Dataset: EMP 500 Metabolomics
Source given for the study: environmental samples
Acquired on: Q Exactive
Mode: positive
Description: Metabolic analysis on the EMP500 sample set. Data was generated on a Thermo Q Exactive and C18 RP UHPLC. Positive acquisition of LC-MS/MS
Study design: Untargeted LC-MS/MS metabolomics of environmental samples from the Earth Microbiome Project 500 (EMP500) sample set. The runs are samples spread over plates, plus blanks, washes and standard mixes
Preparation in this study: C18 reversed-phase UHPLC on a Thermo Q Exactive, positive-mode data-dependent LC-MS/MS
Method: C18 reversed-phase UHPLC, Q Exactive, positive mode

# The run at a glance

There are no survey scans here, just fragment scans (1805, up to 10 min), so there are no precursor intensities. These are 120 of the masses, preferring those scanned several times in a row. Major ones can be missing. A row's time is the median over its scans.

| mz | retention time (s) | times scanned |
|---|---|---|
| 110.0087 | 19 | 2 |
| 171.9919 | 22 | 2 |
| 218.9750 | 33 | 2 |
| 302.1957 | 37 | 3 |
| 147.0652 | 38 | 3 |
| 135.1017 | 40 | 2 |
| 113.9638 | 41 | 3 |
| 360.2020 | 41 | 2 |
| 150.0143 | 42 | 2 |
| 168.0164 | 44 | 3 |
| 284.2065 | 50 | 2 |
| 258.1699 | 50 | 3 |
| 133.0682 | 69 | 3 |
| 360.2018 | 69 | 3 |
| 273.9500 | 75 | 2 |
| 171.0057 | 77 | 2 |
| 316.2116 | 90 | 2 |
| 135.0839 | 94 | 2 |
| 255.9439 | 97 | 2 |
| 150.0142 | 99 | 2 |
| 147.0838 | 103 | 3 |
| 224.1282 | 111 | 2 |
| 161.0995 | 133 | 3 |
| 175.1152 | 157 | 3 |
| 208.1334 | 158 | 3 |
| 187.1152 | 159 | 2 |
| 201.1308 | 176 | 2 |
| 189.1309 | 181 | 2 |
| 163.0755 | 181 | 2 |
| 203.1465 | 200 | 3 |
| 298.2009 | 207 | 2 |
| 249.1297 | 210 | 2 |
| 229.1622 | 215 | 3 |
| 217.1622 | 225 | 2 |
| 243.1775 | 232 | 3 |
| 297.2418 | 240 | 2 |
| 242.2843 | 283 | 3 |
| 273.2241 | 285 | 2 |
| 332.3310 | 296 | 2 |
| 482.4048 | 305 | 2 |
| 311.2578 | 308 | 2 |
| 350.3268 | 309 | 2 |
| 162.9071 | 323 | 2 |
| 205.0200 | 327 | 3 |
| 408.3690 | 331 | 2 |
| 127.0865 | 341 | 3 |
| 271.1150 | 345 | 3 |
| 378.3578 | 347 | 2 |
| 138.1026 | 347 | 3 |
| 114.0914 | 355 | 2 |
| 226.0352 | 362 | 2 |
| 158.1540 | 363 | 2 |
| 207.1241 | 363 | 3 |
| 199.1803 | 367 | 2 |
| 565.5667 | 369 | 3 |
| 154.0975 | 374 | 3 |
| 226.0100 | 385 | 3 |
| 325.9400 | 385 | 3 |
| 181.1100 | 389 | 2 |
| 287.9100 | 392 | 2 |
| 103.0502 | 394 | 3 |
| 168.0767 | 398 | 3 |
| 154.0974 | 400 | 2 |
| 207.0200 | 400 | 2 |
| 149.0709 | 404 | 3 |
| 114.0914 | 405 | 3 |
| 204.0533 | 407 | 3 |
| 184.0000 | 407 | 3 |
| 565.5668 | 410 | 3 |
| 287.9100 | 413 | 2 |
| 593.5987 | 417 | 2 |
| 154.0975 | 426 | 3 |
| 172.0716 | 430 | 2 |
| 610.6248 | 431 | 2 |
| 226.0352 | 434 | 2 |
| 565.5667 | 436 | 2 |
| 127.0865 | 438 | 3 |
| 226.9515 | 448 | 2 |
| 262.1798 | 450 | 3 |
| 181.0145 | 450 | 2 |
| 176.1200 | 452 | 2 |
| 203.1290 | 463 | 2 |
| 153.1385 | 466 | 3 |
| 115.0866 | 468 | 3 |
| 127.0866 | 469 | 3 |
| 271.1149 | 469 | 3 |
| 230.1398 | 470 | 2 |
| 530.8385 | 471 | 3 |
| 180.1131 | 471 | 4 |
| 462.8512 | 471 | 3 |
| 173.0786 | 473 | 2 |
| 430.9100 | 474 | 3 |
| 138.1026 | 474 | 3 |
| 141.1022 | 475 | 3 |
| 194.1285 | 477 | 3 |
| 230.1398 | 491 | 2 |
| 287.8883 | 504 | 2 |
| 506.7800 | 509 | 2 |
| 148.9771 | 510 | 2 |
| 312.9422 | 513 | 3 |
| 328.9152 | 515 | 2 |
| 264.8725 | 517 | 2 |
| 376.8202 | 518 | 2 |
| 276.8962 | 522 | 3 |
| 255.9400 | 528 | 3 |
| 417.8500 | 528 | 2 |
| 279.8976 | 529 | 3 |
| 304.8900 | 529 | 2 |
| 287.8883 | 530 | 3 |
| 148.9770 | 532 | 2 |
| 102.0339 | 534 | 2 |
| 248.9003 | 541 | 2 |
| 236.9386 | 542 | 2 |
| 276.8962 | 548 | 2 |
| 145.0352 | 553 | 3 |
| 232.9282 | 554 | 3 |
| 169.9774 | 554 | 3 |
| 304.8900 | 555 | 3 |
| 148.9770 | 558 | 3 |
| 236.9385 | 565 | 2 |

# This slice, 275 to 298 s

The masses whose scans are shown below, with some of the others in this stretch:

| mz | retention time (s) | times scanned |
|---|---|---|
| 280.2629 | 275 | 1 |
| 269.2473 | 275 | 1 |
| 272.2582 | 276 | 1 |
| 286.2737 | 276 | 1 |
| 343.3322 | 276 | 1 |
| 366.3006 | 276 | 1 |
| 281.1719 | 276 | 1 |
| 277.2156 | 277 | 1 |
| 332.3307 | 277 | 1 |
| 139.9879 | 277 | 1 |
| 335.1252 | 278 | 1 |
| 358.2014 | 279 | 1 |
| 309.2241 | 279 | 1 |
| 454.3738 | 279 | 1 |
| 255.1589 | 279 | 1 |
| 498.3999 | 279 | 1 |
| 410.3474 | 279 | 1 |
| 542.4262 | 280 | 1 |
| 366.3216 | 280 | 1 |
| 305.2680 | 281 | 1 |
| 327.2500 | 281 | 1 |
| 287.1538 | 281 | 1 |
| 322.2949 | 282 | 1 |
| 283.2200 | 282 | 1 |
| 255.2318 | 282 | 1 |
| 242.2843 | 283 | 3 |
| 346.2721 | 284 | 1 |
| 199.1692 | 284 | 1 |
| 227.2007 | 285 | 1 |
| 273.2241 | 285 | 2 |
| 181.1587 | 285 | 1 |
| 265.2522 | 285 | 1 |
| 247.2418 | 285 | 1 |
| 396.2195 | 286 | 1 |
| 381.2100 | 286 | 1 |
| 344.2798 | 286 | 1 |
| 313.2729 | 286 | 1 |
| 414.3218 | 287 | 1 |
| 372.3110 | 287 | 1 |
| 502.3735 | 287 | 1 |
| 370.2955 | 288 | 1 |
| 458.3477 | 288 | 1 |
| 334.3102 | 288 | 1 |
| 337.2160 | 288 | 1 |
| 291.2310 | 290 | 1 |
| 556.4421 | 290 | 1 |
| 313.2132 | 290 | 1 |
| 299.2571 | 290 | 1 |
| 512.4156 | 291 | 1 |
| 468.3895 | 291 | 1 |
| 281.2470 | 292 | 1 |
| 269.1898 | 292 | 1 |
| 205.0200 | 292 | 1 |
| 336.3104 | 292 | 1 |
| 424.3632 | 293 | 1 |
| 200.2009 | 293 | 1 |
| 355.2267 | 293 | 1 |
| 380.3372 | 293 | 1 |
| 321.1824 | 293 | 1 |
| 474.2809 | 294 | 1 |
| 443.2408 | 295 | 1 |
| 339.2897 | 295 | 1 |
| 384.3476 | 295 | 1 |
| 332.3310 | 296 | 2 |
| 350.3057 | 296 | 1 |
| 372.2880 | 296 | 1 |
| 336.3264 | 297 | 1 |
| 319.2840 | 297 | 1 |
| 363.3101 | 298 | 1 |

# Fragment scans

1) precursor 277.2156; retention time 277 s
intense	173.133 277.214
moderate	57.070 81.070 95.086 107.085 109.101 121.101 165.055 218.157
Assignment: Ion formula C18H29O2+; adduct and structure open. Estimated probability 0.99.
Annotated peaks: m/z 57.070 C4H9+; m/z 81.070 C6H9+ (loss of C12H20O2); m/z 95.086 C7H11+ (loss of C11H18O2); m/z 107.085 C8H11+ (loss of C10H18O2); m/z 109.101 C8H13+ (loss of C10H16O2); m/z 121.101 C9H13+ (loss of C9H16O2); m/z 173.133 C13H17+ (loss of C5H12O2); m/z 277.214 C18H29O2+ (precursor)

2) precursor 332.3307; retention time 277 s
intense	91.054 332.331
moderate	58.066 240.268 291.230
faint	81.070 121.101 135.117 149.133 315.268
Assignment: [M]+ of C23H42N; probably Benzyl-dimethyl-tetradecylammonium, CCCCCCCCCCCCCC[N+](C)(C)Cc1ccccc1 or a near isomer. Estimated probability 0.89. Likely class: Benzene and substituted derivatives.
Annotated peaks: m/z 58.066 C3H8N+; m/z 81.070 C6H9+; m/z 91.054 C7H7+; m/z 121.101 C9H13+; m/z 135.117 C10H15+ (loss of C13H27N); m/z 149.133 C11H17+ (loss of C12H25N); m/z 240.268 C16H34N+ (loss of C7H8); m/z 332.331 C23H42N+ (precursor)

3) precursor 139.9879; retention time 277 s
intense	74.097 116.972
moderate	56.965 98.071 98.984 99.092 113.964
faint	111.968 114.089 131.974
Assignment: Likely inorganic or metal-containing ion. This scan alone may not settle the call. Estimated probability 0.78.

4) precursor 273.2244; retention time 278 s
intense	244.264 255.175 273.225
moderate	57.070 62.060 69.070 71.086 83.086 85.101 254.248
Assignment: By mass alone: 85.101 C6H13+, 83.086 C6H11+, 71.086 C5H11+, 69.070 C5H9+, 62.060 C2H8NO+, 57.070 C4H9+.

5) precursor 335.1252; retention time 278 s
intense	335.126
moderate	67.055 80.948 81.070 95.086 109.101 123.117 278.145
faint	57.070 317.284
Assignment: Ion formula C19H20NaO4+; adduct and structure open. Estimated probability 0.96. Likely class: Benzene and substituted derivatives. Another ion of the same compound would help confirm this.
Annotated peaks: m/z 57.070 C4H9+; m/z 67.055 C5H7+; m/z 81.070 C6H9+; m/z 95.086 C7H11+; m/z 109.101 C8H13+; m/z 123.117 C9H15+; m/z 335.126 C19H20NaO4+ (precursor)

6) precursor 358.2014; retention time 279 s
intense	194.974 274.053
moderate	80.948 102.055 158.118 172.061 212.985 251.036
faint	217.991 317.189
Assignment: Best ion formula, uncertain: C21H28NO4+. Some main peaks are unassigned, so the spectrum may be mixed.

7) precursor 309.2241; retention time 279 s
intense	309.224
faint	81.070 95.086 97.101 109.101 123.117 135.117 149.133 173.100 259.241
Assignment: Best ion formula, uncertain: C19H33OS+. This scan alone may not settle the call. Estimated probability 0.87.
Annotated peaks: m/z 81.070 C6H9+; m/z 95.086 C7H11+; m/z 97.101 C7H13+; m/z 109.101 C8H13+; m/z 123.117 C9H15+ (loss of C10H18OS); m/z 135.117 C10H15+ (loss of C9H18OS); m/z 149.133 C11H17+ (loss of C8H16OS); m/z 173.100 C9H17OS+ (loss of C10H16); m/z 259.241 C19H31+ (loss of H2OS); m/z 309.224 C19H33OS+ (precursor)

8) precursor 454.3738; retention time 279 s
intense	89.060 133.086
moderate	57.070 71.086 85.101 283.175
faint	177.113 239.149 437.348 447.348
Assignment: [M+NH4]+ of C23H48O7; a weak lead is CCCCCCCCCCCOCCOCCOCCOCCOCCOCCO or something close to it. Estimated probability 0.67. Likely class: Organooxygen compounds.
Annotated peaks: m/z 57.070 C4H9+; m/z 71.086 C5H11+; m/z 85.101 C6H13+; m/z 89.060 C4H9O2+; m/z 133.086 C6H13O3+; m/z 177.113 C8H17O4+; m/z 283.175 C12H27O7+ (loss of C11H25N); m/z 437.348 C23H49O7+ (loss of NH3)

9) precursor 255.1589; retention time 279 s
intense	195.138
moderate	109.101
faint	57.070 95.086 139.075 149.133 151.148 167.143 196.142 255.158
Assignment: Likely formula C14H22O4 ([M+H]+, ion C14H23O4+). Estimated probability 0.91.
Annotated peaks: m/z 57.070 C4H9+ (loss of C10H14O4); m/z 95.086 C7H11+ (loss of C7H12O4); m/z 109.101 C8H13+ (loss of C6H10O4); m/z 139.075 C8H11O2+ (loss of C6H12O2); m/z 149.133 C11H17+ (loss of C3H6O4); m/z 151.148 C11H19+ (loss of C3H4O4); m/z 167.143 C11H19O+ (loss of C3H4O3); m/z 195.138 C12H19O2+ (loss of C2H4O2); m/z 255.158 C14H23O4+ (precursor)

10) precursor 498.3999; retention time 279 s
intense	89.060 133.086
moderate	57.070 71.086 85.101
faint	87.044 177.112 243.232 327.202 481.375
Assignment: [M+NH4]+ of C25H52O8; a weak lead is CCCCCCCCCCCOCCOCCOCCOCCOCCOCCOCCO or something close to it. Estimated probability 0.54. Likely class: Organooxygen compounds.
Annotated peaks: m/z 57.070 C4H9+; m/z 71.086 C5H11+; m/z 85.101 C6H13+; m/z 87.044 C4H7O2+; m/z 89.060 C4H9O2+; m/z 133.086 C6H13O3+; m/z 177.112 C8H17O4+; m/z 243.232 C15H31O2+; m/z 327.202 C14H31O8+ (loss of C11H25N); m/z 481.375 C25H53O8+ (loss of NH3)

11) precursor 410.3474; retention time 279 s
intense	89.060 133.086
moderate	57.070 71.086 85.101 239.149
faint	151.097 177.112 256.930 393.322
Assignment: [M+NH4]+ of C21H44O6; a weak lead is 2-[2-[2-[2-(2-undecoxyethoxy)ethoxy]ethoxy]ethoxy]ethanol, CCCCCCCCCCCOCCOCCOCCOCCOCCO or something close to it. Estimated probability 0.57. Likely class: Organooxygen compounds.
Annotated peaks: m/z 57.070 C4H9+; m/z 71.086 C5H11+; m/z 85.101 C6H13+; m/z 151.097 C6H15O4+; m/z 239.149 C10H23O6+ (loss of C11H25N); m/z 393.322 C21H45O6+ (loss of NH3)

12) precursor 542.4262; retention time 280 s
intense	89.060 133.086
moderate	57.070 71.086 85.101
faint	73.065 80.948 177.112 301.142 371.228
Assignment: [M+NH4]+ of C27H56O9; a weak lead is CCCCCCCCCCCOCCOCCOCCOCCOCCOCCOCCOCCO or something close to it. Estimated probability 0.60. Likely class: Organooxygen compounds.
Annotated peaks: m/z 57.070 C4H9+; m/z 71.086 C5H11+; m/z 73.065 C4H9O+; m/z 85.101 C6H13+; m/z 89.060 C4H9O2+; m/z 133.086 C6H13O3+; m/z 177.112 C8H17O4+; m/z 371.228 C16H35O9+ (loss of C11H25N)

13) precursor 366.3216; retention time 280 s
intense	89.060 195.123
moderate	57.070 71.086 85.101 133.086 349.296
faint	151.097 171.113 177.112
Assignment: Likely formula C19H40O5 ([M+NH4]+, ion C19H44NO5+). Estimated probability 0.99. Likely class: Organooxygen compounds.
Annotated peaks: m/z 57.070 C4H9+; m/z 71.086 C5H11+; m/z 85.101 C6H13+; m/z 151.097 C6H15O4+; m/z 195.123 C8H19O5+ (loss of C11H25N); m/z 349.296 C19H41O5+ (loss of NH3)
Chance of each structure for C19H40O5 [M+NH4]+: 2-[2-[2-(2-undecoxyethoxy)ethoxy]ethoxy]ethanol, CCCCCCCCCCCOCCOCCOCCOCCO 0.50; 2-[2-[2-[2-(9-methyldecoxy)ethoxy]ethoxy]ethoxy]ethanol, CC(C)CCCCCCCCOCCOCCOCCOCCO 0.04; not listed 0.46

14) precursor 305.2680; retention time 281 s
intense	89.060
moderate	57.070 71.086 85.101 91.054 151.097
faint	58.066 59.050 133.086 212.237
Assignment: [M+H]+ of C17H36O4; a weak lead is 2-[2-(2-undecoxyethoxy)ethoxy]ethanol, CCCCCCCCCCCOCCOCCOCCO or something close to it. Estimated probability 0.69. Likely class: Organooxygen compounds.
Annotated peaks: m/z 57.070 C4H9+; m/z 59.050 C3H7O+; m/z 71.086 C5H11+; m/z 85.101 C6H13+; m/z 91.054 C7H7+; m/z 151.097 C6H15O4+ (loss of C11H22)

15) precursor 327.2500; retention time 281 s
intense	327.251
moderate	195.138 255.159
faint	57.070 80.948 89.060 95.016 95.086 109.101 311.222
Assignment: Comes out with scan 14, and together they fit one molecule, C17H36O4, as [M+H]+ there and [M+Na]+ here. That would make the ion C17H36NaO4+.

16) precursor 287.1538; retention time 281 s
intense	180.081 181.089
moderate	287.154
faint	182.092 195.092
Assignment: Likely formula C20H18N2 ([M+H]+, ion C20H19N2+). Estimated probability 0.72.
Annotated peaks: m/z 180.081 C13H10N+ (loss of C7H9N); m/z 181.089 C13H11N+•; m/z 287.154 C20H19N2+ (precursor)

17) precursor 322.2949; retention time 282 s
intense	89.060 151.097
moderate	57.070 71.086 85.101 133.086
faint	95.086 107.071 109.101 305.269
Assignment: Comes out with scan 14, and the two masses fit one molecule, C17H36O4, as [M+H]+ there and [M+NH4]+ here. [M+NH4]+ of C17H36O4; probably 2-[2-(2-undecoxyethoxy)ethoxy]ethanol, CCCCCCCCCCCOCCOCCOCCO or a near isomer. Estimated probability 0.72. Likely class: Organooxygen compounds.
Annotated peaks: m/z 57.070 C4H9+; m/z 71.086 C5H11+; m/z 85.101 C6H13+; m/z 95.086 C7H11+; m/z 107.071 C4H11O3+; m/z 109.101 C8H13+; m/z 151.097 C6H15O4+ (loss of C11H25N); m/z 305.269 C17H37O4+ (loss of NH3)

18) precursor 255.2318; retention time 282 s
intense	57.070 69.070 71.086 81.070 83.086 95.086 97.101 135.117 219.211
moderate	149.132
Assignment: Ion formula C16H31O2+; adduct and structure open. Estimated probability 1.00. Likely class: Fatty Acyls.
Annotated peaks: m/z 57.070 C4H9+ (loss of C12H22O2); m/z 69.070 C5H9+ (loss of C11H22O2); m/z 71.086 C5H11+ (loss of C11H20O2); m/z 81.070 C6H9+ (loss of C10H22O2); m/z 83.086 C6H11+ (loss of C10H20O2); m/z 95.086 C7H11+ (loss of C9H20O2); m/z 97.101 C7H13+ (loss of C9H18O2); m/z 135.117 C10H15+; m/z 219.211 C16H27+ (loss of 2 H2O)

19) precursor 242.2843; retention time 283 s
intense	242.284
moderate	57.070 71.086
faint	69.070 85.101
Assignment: Ion formula C16H36N+; adduct and structure open. Estimated probability 1.00. Likely class: Organonitrogen compounds.
Annotated peaks: m/z 57.070 C4H9+ (loss of C12H27N); m/z 71.086 C5H11+ (loss of C11H25N); m/z 85.101 C6H13+ (loss of C10H23N); m/z 242.284 C16H36N+ (precursor)

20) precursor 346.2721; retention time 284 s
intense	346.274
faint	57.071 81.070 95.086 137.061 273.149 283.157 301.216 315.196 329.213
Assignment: Best ion formula, uncertain: C22H36NO2+. This scan alone may not settle the call.

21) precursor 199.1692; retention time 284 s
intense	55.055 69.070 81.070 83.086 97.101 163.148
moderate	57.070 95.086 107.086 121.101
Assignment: Ion formula C12H23O2+; adduct and structure open. Estimated probability 1.00.
Annotated peaks: m/z 55.055 C4H7+ (loss of C8H16O2); m/z 57.070 C4H9+ (loss of C8H14O2); m/z 69.070 C5H9+ (loss of C7H14O2); m/z 81.070 C6H9+ (loss of C6H14O2); m/z 83.086 C6H11+ (loss of C6H12O2); m/z 95.086 C7H11+ (loss of C5H12O2); m/z 97.101 C7H13+ (loss of C5H10O2); m/z 107.086 C8H11+; m/z 121.101 C9H13+; m/z 163.148 C12H19+ (loss of 2 H2O)

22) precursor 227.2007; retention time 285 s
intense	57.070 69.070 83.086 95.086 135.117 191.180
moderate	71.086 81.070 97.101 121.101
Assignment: Ion formula C14H27O2+; adduct and structure open. Estimated probability 1.00.
Annotated peaks: m/z 57.070 C4H9+ (loss of C10H18O2); m/z 69.070 C5H9+ (loss of C9H18O2); m/z 71.086 C5H11+ (loss of C9H16O2); m/z 81.070 C6H9+ (loss of C8H18O2); m/z 83.086 C6H11+ (loss of C8H16O2); m/z 95.086 C7H11+ (loss of C7H16O2); m/z 97.101 C7H13+ (loss of C7H14O2); m/z 121.101 C9H13+; m/z 191.180 C14H23+ (loss of 2 H2O)

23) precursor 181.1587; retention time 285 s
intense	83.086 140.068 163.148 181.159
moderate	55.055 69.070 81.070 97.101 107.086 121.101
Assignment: Ion formula C12H21O+; adduct and structure open. Estimated probability 1.00.
Annotated peaks: m/z 55.055 C4H7+ (loss of C8H14O); m/z 69.070 C5H9+ (loss of C7H12O); m/z 81.070 C6H9+ (loss of C6H12O); m/z 83.086 C6H11+ (loss of C6H10O); m/z 97.101 C7H13+ (loss of C5H8O); m/z 107.086 C8H11+ (loss of C4H10O); m/z 121.101 C9H13+ (loss of C3H8O); m/z 163.148 C12H19+ (loss of H2O); m/z 181.159 C12H21O+ (precursor)

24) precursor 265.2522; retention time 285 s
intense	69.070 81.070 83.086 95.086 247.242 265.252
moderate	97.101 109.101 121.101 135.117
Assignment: Ion formula C18H33O+; adduct and structure open. Estimated probability 1.00. Likely class: Fatty Acyls.
Annotated peaks: m/z 69.070 C5H9+ (loss of C13H24O); m/z 81.070 C6H9+ (loss of C12H24O); m/z 83.086 C6H11+ (loss of C12H22O); m/z 95.086 C7H11+ (loss of C11H22O); m/z 97.101 C7H13+ (loss of C11H20O); m/z 109.101 C8H13+ (loss of C10H20O); m/z 121.101 C9H13+ (loss of C9H20O); m/z 135.117 C10H15+ (loss of C8H18O); m/z 247.242 C18H31+ (loss of H2O); m/z 265.252 C18H33O+ (precursor)

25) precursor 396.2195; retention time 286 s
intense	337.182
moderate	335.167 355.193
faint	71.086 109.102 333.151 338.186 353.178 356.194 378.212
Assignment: Formula candidates: C21H34NO4S+ 0.84. Top candidate: [M+H]+ of C21H33NO4S. Under C21H34NO4S+: peaks explained: 355.193 C19H31O4S+, 353.178 C19H29O4S+, 337.182 C19H29O3S+, 335.167 C19H27O3S+, 333.151 C19H25O3S+.

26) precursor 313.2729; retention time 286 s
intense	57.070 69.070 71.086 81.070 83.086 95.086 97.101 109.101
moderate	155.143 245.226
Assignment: Ion formula C19H37O3+; adduct and structure open. Estimated probability 1.00. Likely class: Fatty Acyls.
Annotated peaks: m/z 57.070 C4H9+; m/z 69.070 C5H9+; m/z 71.086 C5H11+; m/z 81.070 C6H9+; m/z 83.086 C6H11+; m/z 95.086 C7H11+; m/z 97.101 C7H13+; m/z 109.101 C8H13+; m/z 155.143 C10H19O+ (loss of C9H18O2); m/z 245.226 C18H29+

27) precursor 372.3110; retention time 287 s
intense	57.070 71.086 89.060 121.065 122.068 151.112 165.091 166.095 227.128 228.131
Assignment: Ion formula C21H42NO4+; adduct and structure open. Estimated probability 0.99.
Annotated peaks: m/z 57.070 C4H9+; m/z 71.086 C5H11+; m/z 121.065 C8H9O+; m/z 151.112 C10H15O+; m/z 165.091 C10H13O2+

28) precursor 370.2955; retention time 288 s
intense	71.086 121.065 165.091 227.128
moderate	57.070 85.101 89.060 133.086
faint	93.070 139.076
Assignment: Likely formula C21H36O4 ([M+NH4]+, ion C21H40NO4+). Estimated probability 0.96. Likely class: Phenol ethers.
Annotated peaks: m/z 57.070 C4H9+; m/z 71.086 C5H11+; m/z 85.101 C6H13+; m/z 93.070 C7H9+; m/z 121.065 C8H9O+; m/z 139.076 C8H11O2+; m/z 165.091 C10H13O2+; m/z 227.128 C12H19O4+ (loss of C9H21N)
Chance of each structure for C21H36O4 [M+NH4]+: CCCCCCC(C)(C)c1ccc(OCCOCCOCCO)cc1 0.29; not listed 0.71

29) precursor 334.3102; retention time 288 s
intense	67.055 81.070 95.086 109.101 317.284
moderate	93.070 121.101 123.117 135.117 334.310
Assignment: Ion formula C22H40NO+; adduct and structure open. Estimated probability 1.00. Likely class: Fatty Acyls.
Annotated peaks: m/z 67.055 C5H7+; m/z 81.070 C6H9+; m/z 93.070 C7H9+; m/z 95.086 C7H11+; m/z 109.101 C8H13+; m/z 121.101 C9H13+; m/z 123.117 C9H15+; m/z 135.117 C10H15+ (loss of C12H25NO); m/z 317.284 C22H37O+ (loss of NH3); m/z 334.310 C22H40NO+ (precursor)

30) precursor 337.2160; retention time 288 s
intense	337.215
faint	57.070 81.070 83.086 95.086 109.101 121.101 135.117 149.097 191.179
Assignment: Best ion formula, uncertain: C23H29O2+. Estimated probability 0.63.
Annotated peaks: m/z 57.070 C4H9+; m/z 81.070 C6H9+; m/z 83.086 C6H11+; m/z 95.086 C7H11+; m/z 109.101 C8H13+; m/z 121.101 C9H13+; m/z 135.117 C10H15+; m/z 149.097 C10H13O+ (loss of C13H16O); m/z 191.179 C14H23+ (loss of C9H6O2); m/z 337.215 C23H29O2+ (precursor)

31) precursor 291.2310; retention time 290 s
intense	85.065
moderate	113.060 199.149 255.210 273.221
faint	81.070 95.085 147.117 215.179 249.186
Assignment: Ion formula C19H31O2+; adduct and structure open. Estimated probability 1.00.
Annotated peaks: m/z 81.070 C6H9+; m/z 85.065 C5H9O+; m/z 95.085 C7H11+ (loss of C12H20O2); m/z 113.060 C6H9O2+ (loss of C13H22); m/z 147.117 C11H15+ (loss of C8H16O2); m/z 215.179 C16H23+ (loss of C3H8O2); m/z 249.186 C16H25O2+ (loss of C3H6); m/z 255.210 C19H27+ (loss of 2 H2O); m/z 273.221 C19H29O+ (loss of H2O)

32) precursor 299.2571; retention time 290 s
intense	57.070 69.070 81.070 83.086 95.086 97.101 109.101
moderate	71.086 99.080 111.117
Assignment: Ion formula C18H35O3+; adduct and structure open. Estimated probability 1.00.
Annotated peaks: m/z 57.070 C4H9+; m/z 69.070 C5H9+; m/z 71.086 C5H11+; m/z 81.070 C6H9+; m/z 83.086 C6H11+; m/z 95.086 C7H11+; m/z 97.101 C7H13+; m/z 99.080 C6H11O+; m/z 109.101 C8H13+ (loss of C10H22O3); m/z 111.117 C8H15+ (loss of C10H20O3)

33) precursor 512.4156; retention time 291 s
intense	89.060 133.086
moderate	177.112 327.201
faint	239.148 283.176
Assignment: Likely formula C26H54O8 ([M+NH4]+, ion C26H58NO8+). Estimated probability 0.96. Likely class: Organooxygen compounds.
Annotated peaks: m/z 89.060 C4H9O2+; m/z 133.086 C6H13O3+; m/z 177.112 C8H17O4+; m/z 327.201 C14H31O8+ (loss of C12H27N)

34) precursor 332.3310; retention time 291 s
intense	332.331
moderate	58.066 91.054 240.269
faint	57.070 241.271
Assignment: Ion formula C23H42N+; adduct and structure open. Estimated probability 1.00. Likely class: Benzene and substituted derivatives.
Annotated peaks: m/z 58.066 C3H8N+; m/z 91.054 C7H7+; m/z 240.269 C16H34N+ (loss of C7H8); m/z 332.331 C23H42N+ (precursor)

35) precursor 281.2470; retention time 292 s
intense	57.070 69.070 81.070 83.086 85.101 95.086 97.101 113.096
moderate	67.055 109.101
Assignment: Ion formula C18H33O2+; adduct and structure open. Estimated probability 1.00. Likely class: Fatty Acyls.
Annotated peaks: m/z 57.070 C4H9+; m/z 67.055 C5H7+; m/z 69.070 C5H9+; m/z 81.070 C6H9+; m/z 83.086 C6H11+ (loss of C12H22O2); m/z 85.101 C6H13+ (loss of C12H20O2); m/z 95.086 C7H11+ (loss of C11H22O2); m/z 97.101 C7H13+ (loss of C11H20O2); m/z 109.101 C8H13+ (loss of C10H20O2); m/z 113.096 C7H13O+ (loss of C11H20O)

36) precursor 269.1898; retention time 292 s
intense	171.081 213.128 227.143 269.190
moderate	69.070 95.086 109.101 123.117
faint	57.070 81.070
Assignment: Ion formula C19H25O+; adduct and structure open. Estimated probability 0.99.
Annotated peaks: m/z 57.070 C4H9+; m/z 69.070 C5H9+; m/z 81.070 C6H9+ (loss of C13H16O); m/z 95.086 C7H11+ (loss of C12H14O); m/z 109.101 C8H13+ (loss of C11H12O); m/z 123.117 C9H15+ (loss of C10H10O); m/z 171.081 C12H11O+ (loss of C7H14); m/z 213.128 C15H17O+ (loss of C4H8); m/z 227.143 C16H19O+ (loss of C3H6); m/z 269.190 C19H25O+ (precursor)
Chance of each structure for C19H24O [M+H]+: CC1CCCC2(C)C1=CC(=O)c1cc(C(C)C)ccc12 0.10; not listed 0.90

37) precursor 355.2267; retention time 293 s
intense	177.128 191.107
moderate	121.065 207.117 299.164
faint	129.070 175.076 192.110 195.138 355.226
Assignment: Likely formula C23H30O3 ([M+H]+, ion C23H31O3+). Estimated probability 0.95. Likely class: Benzene and substituted derivatives.
Annotated peaks: m/z 121.065 C8H9O+; m/z 129.070 C10H9+; m/z 175.076 C11H11O2+ (loss of C12H20O); m/z 177.128 C12H17O+ (loss of C11H14O2); m/z 191.107 C12H15O2+ (loss of C11H16O); m/z 195.138 C12H19O2+ (loss of C11H12O); m/z 207.117 C16H15+ (loss of C7H16O3); m/z 299.164 C19H23O3+ (loss of C4H8); m/z 355.226 C23H31O3+ (precursor)
Chance of each structure for C23H30O3 [M+H]+: Cc1cc(C(C)(C)C)cc(Cc2cc(C(C)(C)C)cc(C=O)c2O)c1O 0.14; not listed 0.86

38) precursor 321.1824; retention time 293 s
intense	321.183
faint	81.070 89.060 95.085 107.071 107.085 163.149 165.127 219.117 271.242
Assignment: Ion formula C20H26NaO2+; adduct and structure open. Another ion of the same compound would help confirm this. Estimated probability 0.91.
Annotated peaks: m/z 81.070 C6H9+; m/z 95.085 C7H11+; m/z 107.085 C8H11+; m/z 163.149 C12H19+ (loss of C8H7NaO2); m/z 165.127 C11H17O+ (loss of C9H9NaO); m/z 219.117 C17H15+; m/z 321.183 C20H26NaO2+ (precursor)

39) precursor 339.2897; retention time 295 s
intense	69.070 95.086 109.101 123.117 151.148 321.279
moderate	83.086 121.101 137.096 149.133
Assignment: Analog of FA 18:2; mass difference +58.0419, +C3H6O. Likely C21H38O3, observed as [M+H]+. The scaffold is a hypothesis.
Annotated peaks: m/z 69.070 C5H9+; m/z 83.086 C6H11+; m/z 95.086 C7H11+; m/z 109.101 C8H13+; m/z 121.101 C9H13+; m/z 123.117 C9H15+; m/z 137.096 C9H13O+; m/z 149.133 C11H17+ (loss of C10H22O3); m/z 151.148 C11H19+ (loss of C10H20O3); m/z 321.279 C21H37O2+ (loss of H2O)

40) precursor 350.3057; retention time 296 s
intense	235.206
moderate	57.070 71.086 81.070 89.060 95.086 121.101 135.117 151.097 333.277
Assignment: Ion formula C22H40NO2+; adduct and structure open. Estimated probability 1.00.
Annotated peaks: m/z 57.070 C4H9+; m/z 71.086 C5H11+; m/z 81.070 C6H9+; m/z 95.086 C7H11+; m/z 121.101 C9H13+; m/z 135.117 C10H15+; m/z 235.206 C16H27O+ (loss of C6H13NO)

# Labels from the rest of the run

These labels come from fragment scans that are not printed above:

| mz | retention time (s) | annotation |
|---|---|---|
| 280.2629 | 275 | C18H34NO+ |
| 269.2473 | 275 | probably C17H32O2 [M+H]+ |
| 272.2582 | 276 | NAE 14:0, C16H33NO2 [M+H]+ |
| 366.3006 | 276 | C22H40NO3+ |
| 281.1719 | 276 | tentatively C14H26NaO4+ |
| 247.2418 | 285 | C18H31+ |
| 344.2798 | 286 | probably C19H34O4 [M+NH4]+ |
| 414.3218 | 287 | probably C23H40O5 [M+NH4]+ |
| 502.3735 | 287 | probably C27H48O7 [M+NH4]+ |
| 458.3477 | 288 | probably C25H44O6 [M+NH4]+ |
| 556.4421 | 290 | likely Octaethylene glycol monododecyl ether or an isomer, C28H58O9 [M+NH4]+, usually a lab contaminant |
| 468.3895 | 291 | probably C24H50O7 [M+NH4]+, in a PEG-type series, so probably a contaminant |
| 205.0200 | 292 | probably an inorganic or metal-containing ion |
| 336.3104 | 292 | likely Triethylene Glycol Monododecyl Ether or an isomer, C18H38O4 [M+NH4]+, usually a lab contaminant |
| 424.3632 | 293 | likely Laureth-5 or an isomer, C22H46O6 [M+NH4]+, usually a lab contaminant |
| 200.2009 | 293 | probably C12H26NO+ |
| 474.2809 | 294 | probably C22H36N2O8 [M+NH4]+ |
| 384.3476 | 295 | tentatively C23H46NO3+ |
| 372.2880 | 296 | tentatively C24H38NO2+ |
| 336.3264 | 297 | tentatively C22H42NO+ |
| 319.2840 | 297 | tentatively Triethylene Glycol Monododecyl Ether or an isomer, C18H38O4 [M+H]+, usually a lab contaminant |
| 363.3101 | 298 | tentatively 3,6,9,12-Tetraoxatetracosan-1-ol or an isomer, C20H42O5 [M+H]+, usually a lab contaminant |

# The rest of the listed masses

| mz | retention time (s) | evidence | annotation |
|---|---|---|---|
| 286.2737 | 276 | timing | probably [M+NH4]+ of the molecule that gives 269.2473 (C17H32O2) |
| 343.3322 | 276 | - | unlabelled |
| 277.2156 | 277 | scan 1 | C18H29O2+ |
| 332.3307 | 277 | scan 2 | likely Benzyl-dimethyl-tetradecylammonium or an isomer, C23H42N [M]+, usually a lab contaminant |
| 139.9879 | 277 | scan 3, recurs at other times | probably an inorganic or metal-containing ion (perhaps background, or a peak's tail) |
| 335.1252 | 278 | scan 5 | probably C19H20NaO4+ |
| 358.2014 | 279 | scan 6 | tentatively C21H28NO4+ (the spectrum may be mixed) |
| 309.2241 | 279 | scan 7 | tentatively C19H33OS+ |
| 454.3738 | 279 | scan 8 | tentatively CCCCCCCCCCCOCCOCCOCCOCCOCCOCCO or an isomer, C23H48O7 [M+NH4]+, usually a lab contaminant |
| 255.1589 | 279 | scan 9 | probably C14H22O4 [M+H]+ |
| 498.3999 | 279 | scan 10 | tentatively CCCCCCCCCCCOCCOCCOCCOCCOCCOCCOCCO or an isomer, C25H52O8 [M+NH4]+, usually a lab contaminant |
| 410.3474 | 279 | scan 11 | tentatively 2-[2-[2-[2-(2-undecoxyethoxy)ethoxy]ethoxy]ethoxy]ethanol or an isomer, C21H44O6 [M+NH4]+, usually a lab contaminant |
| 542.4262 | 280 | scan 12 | tentatively CCCCCCCCCCCOCCOCCOCCOCCOCCOCCOCCOCCO or an isomer, C27H56O9 [M+NH4]+, usually a lab contaminant |
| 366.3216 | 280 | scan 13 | probably C19H40O5 [M+NH4]+, in a PEG-type series, so probably a contaminant |
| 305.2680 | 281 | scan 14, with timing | probably [M+H]+ of the molecule that gives 322.2949 (likely 2-[2-(2-undecoxyethoxy)ethoxy]ethanol or an isomer), usually a lab contaminant |
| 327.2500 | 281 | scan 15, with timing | probably [M+Na]+ of the molecule that gives 322.2949 (likely 2-[2-(2-undecoxyethoxy)ethoxy]ethanol or an isomer), usually a lab contaminant |
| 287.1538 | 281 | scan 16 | probably C20H18N2 [M+H]+ |
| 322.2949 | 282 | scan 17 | likely 2-[2-(2-undecoxyethoxy)ethoxy]ethanol or an isomer, C17H36O4 [M+NH4]+, usually a lab contaminant |
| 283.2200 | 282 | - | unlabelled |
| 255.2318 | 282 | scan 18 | C16H31O2+ |
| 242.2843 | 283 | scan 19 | C16H36N+ |
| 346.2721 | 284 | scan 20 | tentatively C22H36NO2+ |
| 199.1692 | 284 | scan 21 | C12H23O2+ |
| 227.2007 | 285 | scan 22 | C14H27O2+ |
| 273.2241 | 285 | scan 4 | unlabelled |
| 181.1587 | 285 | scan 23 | C12H21O+ |
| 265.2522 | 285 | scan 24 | C18H33O+ |
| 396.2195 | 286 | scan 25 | unlabelled |
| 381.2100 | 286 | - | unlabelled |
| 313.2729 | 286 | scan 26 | C19H37O3+ |
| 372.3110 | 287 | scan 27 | C21H42NO4+ |
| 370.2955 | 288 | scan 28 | probably C21H36O4 [M+NH4]+ |
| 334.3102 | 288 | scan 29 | C22H40NO+ |
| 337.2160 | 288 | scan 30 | tentatively C23H29O2+ |
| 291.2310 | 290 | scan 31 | C19H31O2+ |
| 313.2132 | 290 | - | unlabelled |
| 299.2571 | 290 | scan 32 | C18H35O3+ |
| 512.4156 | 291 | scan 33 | probably C26H54O8 [M+NH4]+, in a PEG-type series, so probably a contaminant |
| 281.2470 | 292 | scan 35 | C18H33O2+ |
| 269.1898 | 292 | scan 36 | C19H25O+ |
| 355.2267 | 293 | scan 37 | probably C23H30O3 [M+H]+ |
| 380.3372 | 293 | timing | probably [M+NH4]+ of the molecule that gives 363.3101 (tentatively 3,6,9,12-Tetraoxatetracosan-1-ol or an isomer), usually a lab contaminant |
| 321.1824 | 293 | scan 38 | probably C20H26NaO2+ |
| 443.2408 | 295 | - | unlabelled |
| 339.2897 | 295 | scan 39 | probably C21H38O3 [M+H]+ |
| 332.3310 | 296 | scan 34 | C23H42N+ |
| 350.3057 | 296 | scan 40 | C22H40NO2+ |

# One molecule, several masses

- At 275 s, 2 masses probably come from one molecule, C17H32O2: 269.2473 [M+H]+ and 286.2737 [M+NH4]+.
- At 282 s, 3 masses probably come from one molecule, likely 2-[2-(2-undecoxyethoxy)ethoxy]ethanol or an isomer (C17H36O4), usually a lab contaminant: 322.2949 [M+NH4]+, 305.2680 [M+H]+ and 327.2500 [M+Na]+.
- At 298 s, 2 masses probably come from one molecule, tentatively 3,6,9,12-Tetraoxatetracosan-1-ol or an isomer (C20H42O5), usually a lab contaminant: 363.3101 [M+H]+ and 380.3372 [M+NH4]+.